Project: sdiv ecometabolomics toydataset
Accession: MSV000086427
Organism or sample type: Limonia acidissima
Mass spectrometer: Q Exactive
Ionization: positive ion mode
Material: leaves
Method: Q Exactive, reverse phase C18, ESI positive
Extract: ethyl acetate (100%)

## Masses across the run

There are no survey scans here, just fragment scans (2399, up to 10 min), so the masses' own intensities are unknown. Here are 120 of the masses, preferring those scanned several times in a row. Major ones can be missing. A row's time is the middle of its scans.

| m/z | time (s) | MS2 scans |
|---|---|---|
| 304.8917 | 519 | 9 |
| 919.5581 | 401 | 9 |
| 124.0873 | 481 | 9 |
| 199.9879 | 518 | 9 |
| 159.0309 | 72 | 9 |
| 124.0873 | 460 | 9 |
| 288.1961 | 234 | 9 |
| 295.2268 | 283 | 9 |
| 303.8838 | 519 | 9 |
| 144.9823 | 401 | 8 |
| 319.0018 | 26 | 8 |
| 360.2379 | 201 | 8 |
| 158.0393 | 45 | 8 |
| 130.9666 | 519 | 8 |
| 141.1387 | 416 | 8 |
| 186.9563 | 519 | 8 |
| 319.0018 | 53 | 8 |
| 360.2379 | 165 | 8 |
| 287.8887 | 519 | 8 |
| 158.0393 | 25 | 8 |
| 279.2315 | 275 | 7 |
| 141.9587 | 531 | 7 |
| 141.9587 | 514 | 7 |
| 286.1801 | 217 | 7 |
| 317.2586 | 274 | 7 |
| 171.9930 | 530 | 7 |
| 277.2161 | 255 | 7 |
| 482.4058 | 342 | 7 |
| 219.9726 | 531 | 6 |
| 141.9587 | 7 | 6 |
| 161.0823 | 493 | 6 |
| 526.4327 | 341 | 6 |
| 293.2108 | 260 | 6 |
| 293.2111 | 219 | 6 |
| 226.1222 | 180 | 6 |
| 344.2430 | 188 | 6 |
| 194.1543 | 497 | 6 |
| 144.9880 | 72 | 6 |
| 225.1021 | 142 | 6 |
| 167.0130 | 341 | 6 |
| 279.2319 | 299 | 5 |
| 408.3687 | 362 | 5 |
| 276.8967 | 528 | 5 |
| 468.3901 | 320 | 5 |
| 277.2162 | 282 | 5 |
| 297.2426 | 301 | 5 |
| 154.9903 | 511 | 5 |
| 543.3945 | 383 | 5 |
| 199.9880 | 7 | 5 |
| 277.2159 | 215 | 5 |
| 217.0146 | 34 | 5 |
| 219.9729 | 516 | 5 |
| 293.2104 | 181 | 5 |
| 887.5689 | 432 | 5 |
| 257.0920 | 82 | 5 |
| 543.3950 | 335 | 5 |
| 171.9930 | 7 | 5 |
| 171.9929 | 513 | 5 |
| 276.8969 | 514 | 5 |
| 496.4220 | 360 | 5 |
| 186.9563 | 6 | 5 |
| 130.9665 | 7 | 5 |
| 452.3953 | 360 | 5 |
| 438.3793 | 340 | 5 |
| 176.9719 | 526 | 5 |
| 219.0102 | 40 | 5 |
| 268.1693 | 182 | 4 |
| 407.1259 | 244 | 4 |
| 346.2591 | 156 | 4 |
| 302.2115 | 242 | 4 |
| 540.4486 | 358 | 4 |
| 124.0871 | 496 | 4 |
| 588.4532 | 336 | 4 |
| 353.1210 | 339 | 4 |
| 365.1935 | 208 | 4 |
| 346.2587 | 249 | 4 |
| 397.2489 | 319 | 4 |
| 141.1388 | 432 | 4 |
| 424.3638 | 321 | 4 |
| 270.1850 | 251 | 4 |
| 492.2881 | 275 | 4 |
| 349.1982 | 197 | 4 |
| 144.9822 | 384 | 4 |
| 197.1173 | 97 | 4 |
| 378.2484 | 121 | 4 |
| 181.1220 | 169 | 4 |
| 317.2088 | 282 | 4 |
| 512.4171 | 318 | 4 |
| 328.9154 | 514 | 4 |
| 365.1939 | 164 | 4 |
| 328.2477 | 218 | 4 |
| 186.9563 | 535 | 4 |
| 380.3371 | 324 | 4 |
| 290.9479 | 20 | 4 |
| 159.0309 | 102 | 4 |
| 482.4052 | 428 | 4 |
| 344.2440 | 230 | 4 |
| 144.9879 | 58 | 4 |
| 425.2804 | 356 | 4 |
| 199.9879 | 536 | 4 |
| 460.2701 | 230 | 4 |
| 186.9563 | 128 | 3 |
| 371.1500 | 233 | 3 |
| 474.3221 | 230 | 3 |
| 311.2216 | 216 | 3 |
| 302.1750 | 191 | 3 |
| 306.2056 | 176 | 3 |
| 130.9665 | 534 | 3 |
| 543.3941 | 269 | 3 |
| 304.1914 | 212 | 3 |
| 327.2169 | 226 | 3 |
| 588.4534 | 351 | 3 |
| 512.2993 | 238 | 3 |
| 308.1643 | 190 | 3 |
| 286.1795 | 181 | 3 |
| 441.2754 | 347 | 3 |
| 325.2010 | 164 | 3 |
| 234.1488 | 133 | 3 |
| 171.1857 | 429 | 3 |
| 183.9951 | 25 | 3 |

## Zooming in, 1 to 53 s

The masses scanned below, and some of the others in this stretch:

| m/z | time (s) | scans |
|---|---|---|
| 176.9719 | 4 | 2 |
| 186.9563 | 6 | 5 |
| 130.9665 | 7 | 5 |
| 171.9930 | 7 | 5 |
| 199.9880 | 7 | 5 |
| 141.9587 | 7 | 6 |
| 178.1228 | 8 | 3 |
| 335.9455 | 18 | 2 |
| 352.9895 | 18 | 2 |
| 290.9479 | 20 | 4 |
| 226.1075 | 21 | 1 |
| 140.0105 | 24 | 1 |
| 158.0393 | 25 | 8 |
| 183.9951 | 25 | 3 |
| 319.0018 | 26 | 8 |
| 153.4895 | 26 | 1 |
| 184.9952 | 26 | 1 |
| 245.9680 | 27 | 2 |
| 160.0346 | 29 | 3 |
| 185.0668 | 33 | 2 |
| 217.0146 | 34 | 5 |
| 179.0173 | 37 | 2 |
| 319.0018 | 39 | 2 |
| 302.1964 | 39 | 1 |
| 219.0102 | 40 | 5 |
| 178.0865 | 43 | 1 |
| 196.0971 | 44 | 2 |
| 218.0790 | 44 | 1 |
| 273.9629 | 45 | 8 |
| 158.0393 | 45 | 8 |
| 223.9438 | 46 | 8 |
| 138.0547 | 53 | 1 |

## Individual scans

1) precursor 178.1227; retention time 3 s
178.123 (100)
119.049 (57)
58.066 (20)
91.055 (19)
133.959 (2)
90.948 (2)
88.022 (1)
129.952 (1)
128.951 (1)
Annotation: Ion formula C11H16NO+; adduct and structure open. (p = 1.00).
Ranked candidates for C11H16NO [M]+:
- (3-formylphenyl)methyl-trimethylazanium, C[N+](C)(C)Cc1cccc(C=O)c1 0.34
- (2-formylphenyl)methyl-trimethylazanium, C[N+](C)(C)Cc1ccccc1C=O 0.27
- trimethyl(phenacyl)azanium, C[N+](C)(C)CC(=O)c1ccccc1 0.16
- (4-formylphenyl)methyl-trimethylazanium, C[N+](C)(C)Cc1ccc(C=O)cc1 0.04
- something else 0.19
Annotated peaks:
- 58.066 C3H8N+ (C8H8O lost)
- 91.055 C7H7+ (C4H9NO lost)
- 119.049 C8H7O+ (C3H9N lost)
- 178.123 precursor

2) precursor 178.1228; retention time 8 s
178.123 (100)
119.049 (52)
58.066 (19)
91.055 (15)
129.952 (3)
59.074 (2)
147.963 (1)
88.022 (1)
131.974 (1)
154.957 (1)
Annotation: Ion formula C11H16NO+; adduct and structure open. (p = 1.00). Class: Benzene and substituted derivatives.
Ranked candidates for C11H16NO [M]+:
- (3-formylphenyl)methyl-trimethylazanium, C[N+](C)(C)Cc1cccc(C=O)c1 0.34
- (2-formylphenyl)methyl-trimethylazanium, C[N+](C)(C)Cc1ccccc1C=O 0.27
- trimethyl(phenacyl)azanium, C[N+](C)(C)CC(=O)c1ccccc1 0.16
- (4-formylphenyl)methyl-trimethylazanium, C[N+](C)(C)Cc1ccc(C=O)cc1 0.04
- something else 0.19
Annotated peaks:
- 58.066 C3H8N+ (C8H8O lost)
- 91.055 C7H7+ (C4H9NO lost)
- 119.049 C8H7O+ (C3H9N lost)
- 178.123 precursor

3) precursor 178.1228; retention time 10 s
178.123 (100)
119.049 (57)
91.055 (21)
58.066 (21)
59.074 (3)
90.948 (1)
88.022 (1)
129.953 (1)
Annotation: Ion formula C11H16NO+; adduct and structure open. (p = 1.00). Class: Benzene and substituted derivatives.
Ranked candidates for C11H16NO [M]+:
- (3-formylphenyl)methyl-trimethylazanium, C[N+](C)(C)Cc1cccc(C=O)c1 0.34
- (2-formylphenyl)methyl-trimethylazanium, C[N+](C)(C)Cc1ccccc1C=O 0.27
- trimethyl(phenacyl)azanium, C[N+](C)(C)CC(=O)c1ccccc1 0.16
- (4-formylphenyl)methyl-trimethylazanium, C[N+](C)(C)Cc1ccc(C=O)cc1 0.04
- something else 0.19
Annotated peaks:
- 58.066 C3H8N+ (C8H8O lost)
- 91.055 C7H7+ (C4H9NO lost)
- 119.049 C8H7O+ (C3H9N lost)
- 178.123 precursor

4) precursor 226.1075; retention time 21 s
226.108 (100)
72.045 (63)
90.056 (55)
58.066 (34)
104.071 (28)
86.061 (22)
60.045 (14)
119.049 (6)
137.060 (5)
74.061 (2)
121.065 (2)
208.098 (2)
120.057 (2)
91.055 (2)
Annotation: Ion formula probably C11H16NO4+. (p = 0.79).
Annotated peaks:
- 58.066 C3H8N+ (C8H8O4 lost)
- 60.045 C2H6NO+ (C9H10O3 lost)
- 72.045 C3H6NO+ (C8H10O3 lost)
- 86.061 C4H8NO+ (C7H8O3 lost)
- 90.056 C3H8NO2+ (C8H8O2 lost)
- 104.071 C4H10NO2+ (C7H6O2 lost)
- 119.049 C8H7O+ (C3H9NO3 lost)
- 137.060 C8H9O2+ (C3H7NO2 lost)
- 226.108 precursor

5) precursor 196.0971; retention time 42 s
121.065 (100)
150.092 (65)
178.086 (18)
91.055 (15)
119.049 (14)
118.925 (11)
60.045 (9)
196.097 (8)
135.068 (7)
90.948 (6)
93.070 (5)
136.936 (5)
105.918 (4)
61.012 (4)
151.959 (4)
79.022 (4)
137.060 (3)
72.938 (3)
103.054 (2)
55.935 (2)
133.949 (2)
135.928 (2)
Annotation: Ion formula C10H14NO3+; adduct and structure open. (p = 1.00).
Annotated peaks:
- 60.045 C2H6NO+ (C8H8O2 lost)
- 91.055 C7H7+ (C3H7NO3 lost)
- 93.070 C7H9+ (C3H5NO3 lost)
- 119.049 C8H7O+ (C2H7NO2 lost)
- 121.065 C8H9O+ (C2H5NO2 lost)
- 150.092 C9H12NO+ (CH2O2 lost)
- 178.086 C10H12NO2+ (H2O lost)
- 196.097 precursor

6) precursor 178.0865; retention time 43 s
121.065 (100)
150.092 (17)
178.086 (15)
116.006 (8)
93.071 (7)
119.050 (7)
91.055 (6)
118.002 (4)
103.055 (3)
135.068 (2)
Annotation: Ion formula C10H12NO2+; adduct and structure open. (p = 0.98).
Annotated peaks:
- 91.055 C7H7+ (C3H5NO2 lost)
- 93.071 C7H9+ (C3H3NO2 lost)
- 119.050 C8H7O+ (C2H5NO lost)
- 121.065 C8H9O+ (C2H3NO lost)
- 150.092 C9H12NO+ (CO lost)
- 178.086 precursor

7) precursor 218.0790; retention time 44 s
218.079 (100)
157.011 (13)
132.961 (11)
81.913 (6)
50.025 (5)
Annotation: Ion formula C10H13NNaO3+; adduct and structure open. This ion alone may not settle the call.

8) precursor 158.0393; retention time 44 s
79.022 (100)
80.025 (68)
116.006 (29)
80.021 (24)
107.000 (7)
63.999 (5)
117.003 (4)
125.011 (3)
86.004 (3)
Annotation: Ion formula probably C4H13O2S2+. What was isolated is the M+1 isotope of that ion.

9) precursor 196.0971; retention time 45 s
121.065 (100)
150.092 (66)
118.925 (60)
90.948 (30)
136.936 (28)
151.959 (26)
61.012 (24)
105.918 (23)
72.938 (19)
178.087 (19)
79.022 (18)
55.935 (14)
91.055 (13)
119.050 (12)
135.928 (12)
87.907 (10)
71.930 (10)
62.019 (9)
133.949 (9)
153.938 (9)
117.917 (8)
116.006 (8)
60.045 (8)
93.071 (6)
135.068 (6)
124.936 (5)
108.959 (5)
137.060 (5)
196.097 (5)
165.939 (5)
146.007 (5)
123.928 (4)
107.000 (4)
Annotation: Ion formula C10H14NO3+; adduct and structure open. Some main peaks are unassigned, so the spectrum may be mixed.

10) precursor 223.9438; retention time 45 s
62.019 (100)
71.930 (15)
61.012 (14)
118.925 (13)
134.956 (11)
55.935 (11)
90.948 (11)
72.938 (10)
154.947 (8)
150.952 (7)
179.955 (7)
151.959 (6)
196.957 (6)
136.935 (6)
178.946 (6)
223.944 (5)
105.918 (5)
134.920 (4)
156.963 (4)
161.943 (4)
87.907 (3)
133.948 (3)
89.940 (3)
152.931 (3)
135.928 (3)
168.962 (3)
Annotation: Reads as inorganic or metal-containing ion. (p = 0.80)

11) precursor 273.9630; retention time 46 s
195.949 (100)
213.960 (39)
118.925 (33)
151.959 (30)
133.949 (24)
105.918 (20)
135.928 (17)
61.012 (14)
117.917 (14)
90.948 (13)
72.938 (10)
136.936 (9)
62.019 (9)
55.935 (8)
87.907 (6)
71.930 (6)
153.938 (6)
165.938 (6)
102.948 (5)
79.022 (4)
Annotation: Reads as inorganic or metal-containing ion. (p = 0.80)

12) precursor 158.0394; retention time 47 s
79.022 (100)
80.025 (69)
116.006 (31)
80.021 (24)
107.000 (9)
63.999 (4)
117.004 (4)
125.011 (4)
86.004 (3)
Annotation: Ion formula probably C4H13O2S2+. What was isolated is the M+1 isotope of that ion.

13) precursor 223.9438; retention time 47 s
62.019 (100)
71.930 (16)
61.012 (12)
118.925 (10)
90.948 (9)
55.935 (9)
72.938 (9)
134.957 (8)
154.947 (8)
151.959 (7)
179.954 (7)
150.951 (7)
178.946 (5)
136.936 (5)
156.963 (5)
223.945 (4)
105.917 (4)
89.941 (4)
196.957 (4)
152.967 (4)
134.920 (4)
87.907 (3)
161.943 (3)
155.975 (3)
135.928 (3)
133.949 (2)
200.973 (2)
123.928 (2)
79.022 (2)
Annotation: Reads as inorganic or metal-containing ion. (p = 0.80)

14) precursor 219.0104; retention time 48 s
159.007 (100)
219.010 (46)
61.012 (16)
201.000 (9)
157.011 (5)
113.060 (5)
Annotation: Ranked ion formulas (unconfirmed): C6H8ClN4OS+, score 0.19. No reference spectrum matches.

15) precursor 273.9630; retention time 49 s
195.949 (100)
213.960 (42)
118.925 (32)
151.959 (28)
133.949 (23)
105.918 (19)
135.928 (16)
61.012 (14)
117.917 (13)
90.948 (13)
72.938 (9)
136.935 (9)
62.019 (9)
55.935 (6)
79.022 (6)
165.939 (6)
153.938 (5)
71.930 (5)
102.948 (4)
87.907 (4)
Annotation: Reads as inorganic or metal-containing ion. (p = 0.80)

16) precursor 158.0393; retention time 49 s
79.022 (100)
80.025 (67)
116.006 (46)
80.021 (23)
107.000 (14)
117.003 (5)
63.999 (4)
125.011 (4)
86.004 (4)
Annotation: Ion formula probably C4H13O2S2+. What was isolated is the M+1 isotope of that ion.

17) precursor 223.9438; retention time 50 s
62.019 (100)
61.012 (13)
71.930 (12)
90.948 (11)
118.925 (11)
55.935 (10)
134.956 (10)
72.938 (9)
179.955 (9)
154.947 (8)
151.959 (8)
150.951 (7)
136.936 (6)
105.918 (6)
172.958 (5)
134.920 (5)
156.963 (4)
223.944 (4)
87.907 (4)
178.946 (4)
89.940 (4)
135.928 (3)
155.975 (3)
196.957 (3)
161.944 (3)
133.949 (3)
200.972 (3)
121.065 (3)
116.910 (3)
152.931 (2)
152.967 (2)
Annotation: Reads as inorganic or metal-containing ion. (p = 0.80)

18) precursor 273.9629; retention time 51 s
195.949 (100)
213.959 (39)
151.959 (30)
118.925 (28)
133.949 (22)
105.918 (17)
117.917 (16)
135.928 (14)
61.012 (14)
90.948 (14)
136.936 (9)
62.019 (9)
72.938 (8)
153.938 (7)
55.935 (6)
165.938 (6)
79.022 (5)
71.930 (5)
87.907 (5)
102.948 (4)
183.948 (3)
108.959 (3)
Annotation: Reads as inorganic or metal-containing ion. (p = 0.80)

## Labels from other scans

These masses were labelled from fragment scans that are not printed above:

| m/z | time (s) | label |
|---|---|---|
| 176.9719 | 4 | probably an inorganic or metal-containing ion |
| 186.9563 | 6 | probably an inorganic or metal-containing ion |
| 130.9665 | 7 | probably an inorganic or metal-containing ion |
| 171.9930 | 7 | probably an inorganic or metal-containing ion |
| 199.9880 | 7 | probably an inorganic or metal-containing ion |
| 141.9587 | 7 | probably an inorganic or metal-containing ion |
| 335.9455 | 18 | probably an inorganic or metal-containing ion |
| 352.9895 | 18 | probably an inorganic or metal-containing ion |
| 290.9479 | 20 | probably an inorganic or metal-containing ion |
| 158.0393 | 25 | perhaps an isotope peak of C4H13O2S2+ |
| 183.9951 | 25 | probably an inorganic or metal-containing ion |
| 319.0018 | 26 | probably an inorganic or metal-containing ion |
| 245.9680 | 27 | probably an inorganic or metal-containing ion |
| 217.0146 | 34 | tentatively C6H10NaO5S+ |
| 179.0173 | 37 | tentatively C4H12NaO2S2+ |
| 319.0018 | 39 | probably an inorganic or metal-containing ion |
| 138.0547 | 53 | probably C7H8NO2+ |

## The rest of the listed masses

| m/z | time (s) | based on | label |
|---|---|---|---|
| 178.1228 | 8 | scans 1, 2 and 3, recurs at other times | C11H16NO+ (perhaps background, or a peak's tail) |
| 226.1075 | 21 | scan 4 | tentatively C11H16NO4+ |
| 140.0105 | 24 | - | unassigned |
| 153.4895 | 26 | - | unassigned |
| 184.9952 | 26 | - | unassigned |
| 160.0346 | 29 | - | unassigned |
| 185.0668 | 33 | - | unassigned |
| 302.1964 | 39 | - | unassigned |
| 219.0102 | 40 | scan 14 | unassigned |
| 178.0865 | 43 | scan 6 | C10H12NO2+ |
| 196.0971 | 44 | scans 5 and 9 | C10H14NO3+ |
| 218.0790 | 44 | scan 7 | probably C10H13NNaO3+ |
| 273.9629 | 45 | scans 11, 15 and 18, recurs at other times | probably an inorganic or metal-containing ion (perhaps background, or a peak's tail) |
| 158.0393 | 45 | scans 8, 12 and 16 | perhaps an isotope peak of C4H13O2S2+ |
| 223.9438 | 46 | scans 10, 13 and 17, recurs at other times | probably an inorganic or metal-containing ion (perhaps background, or a peak's tail) |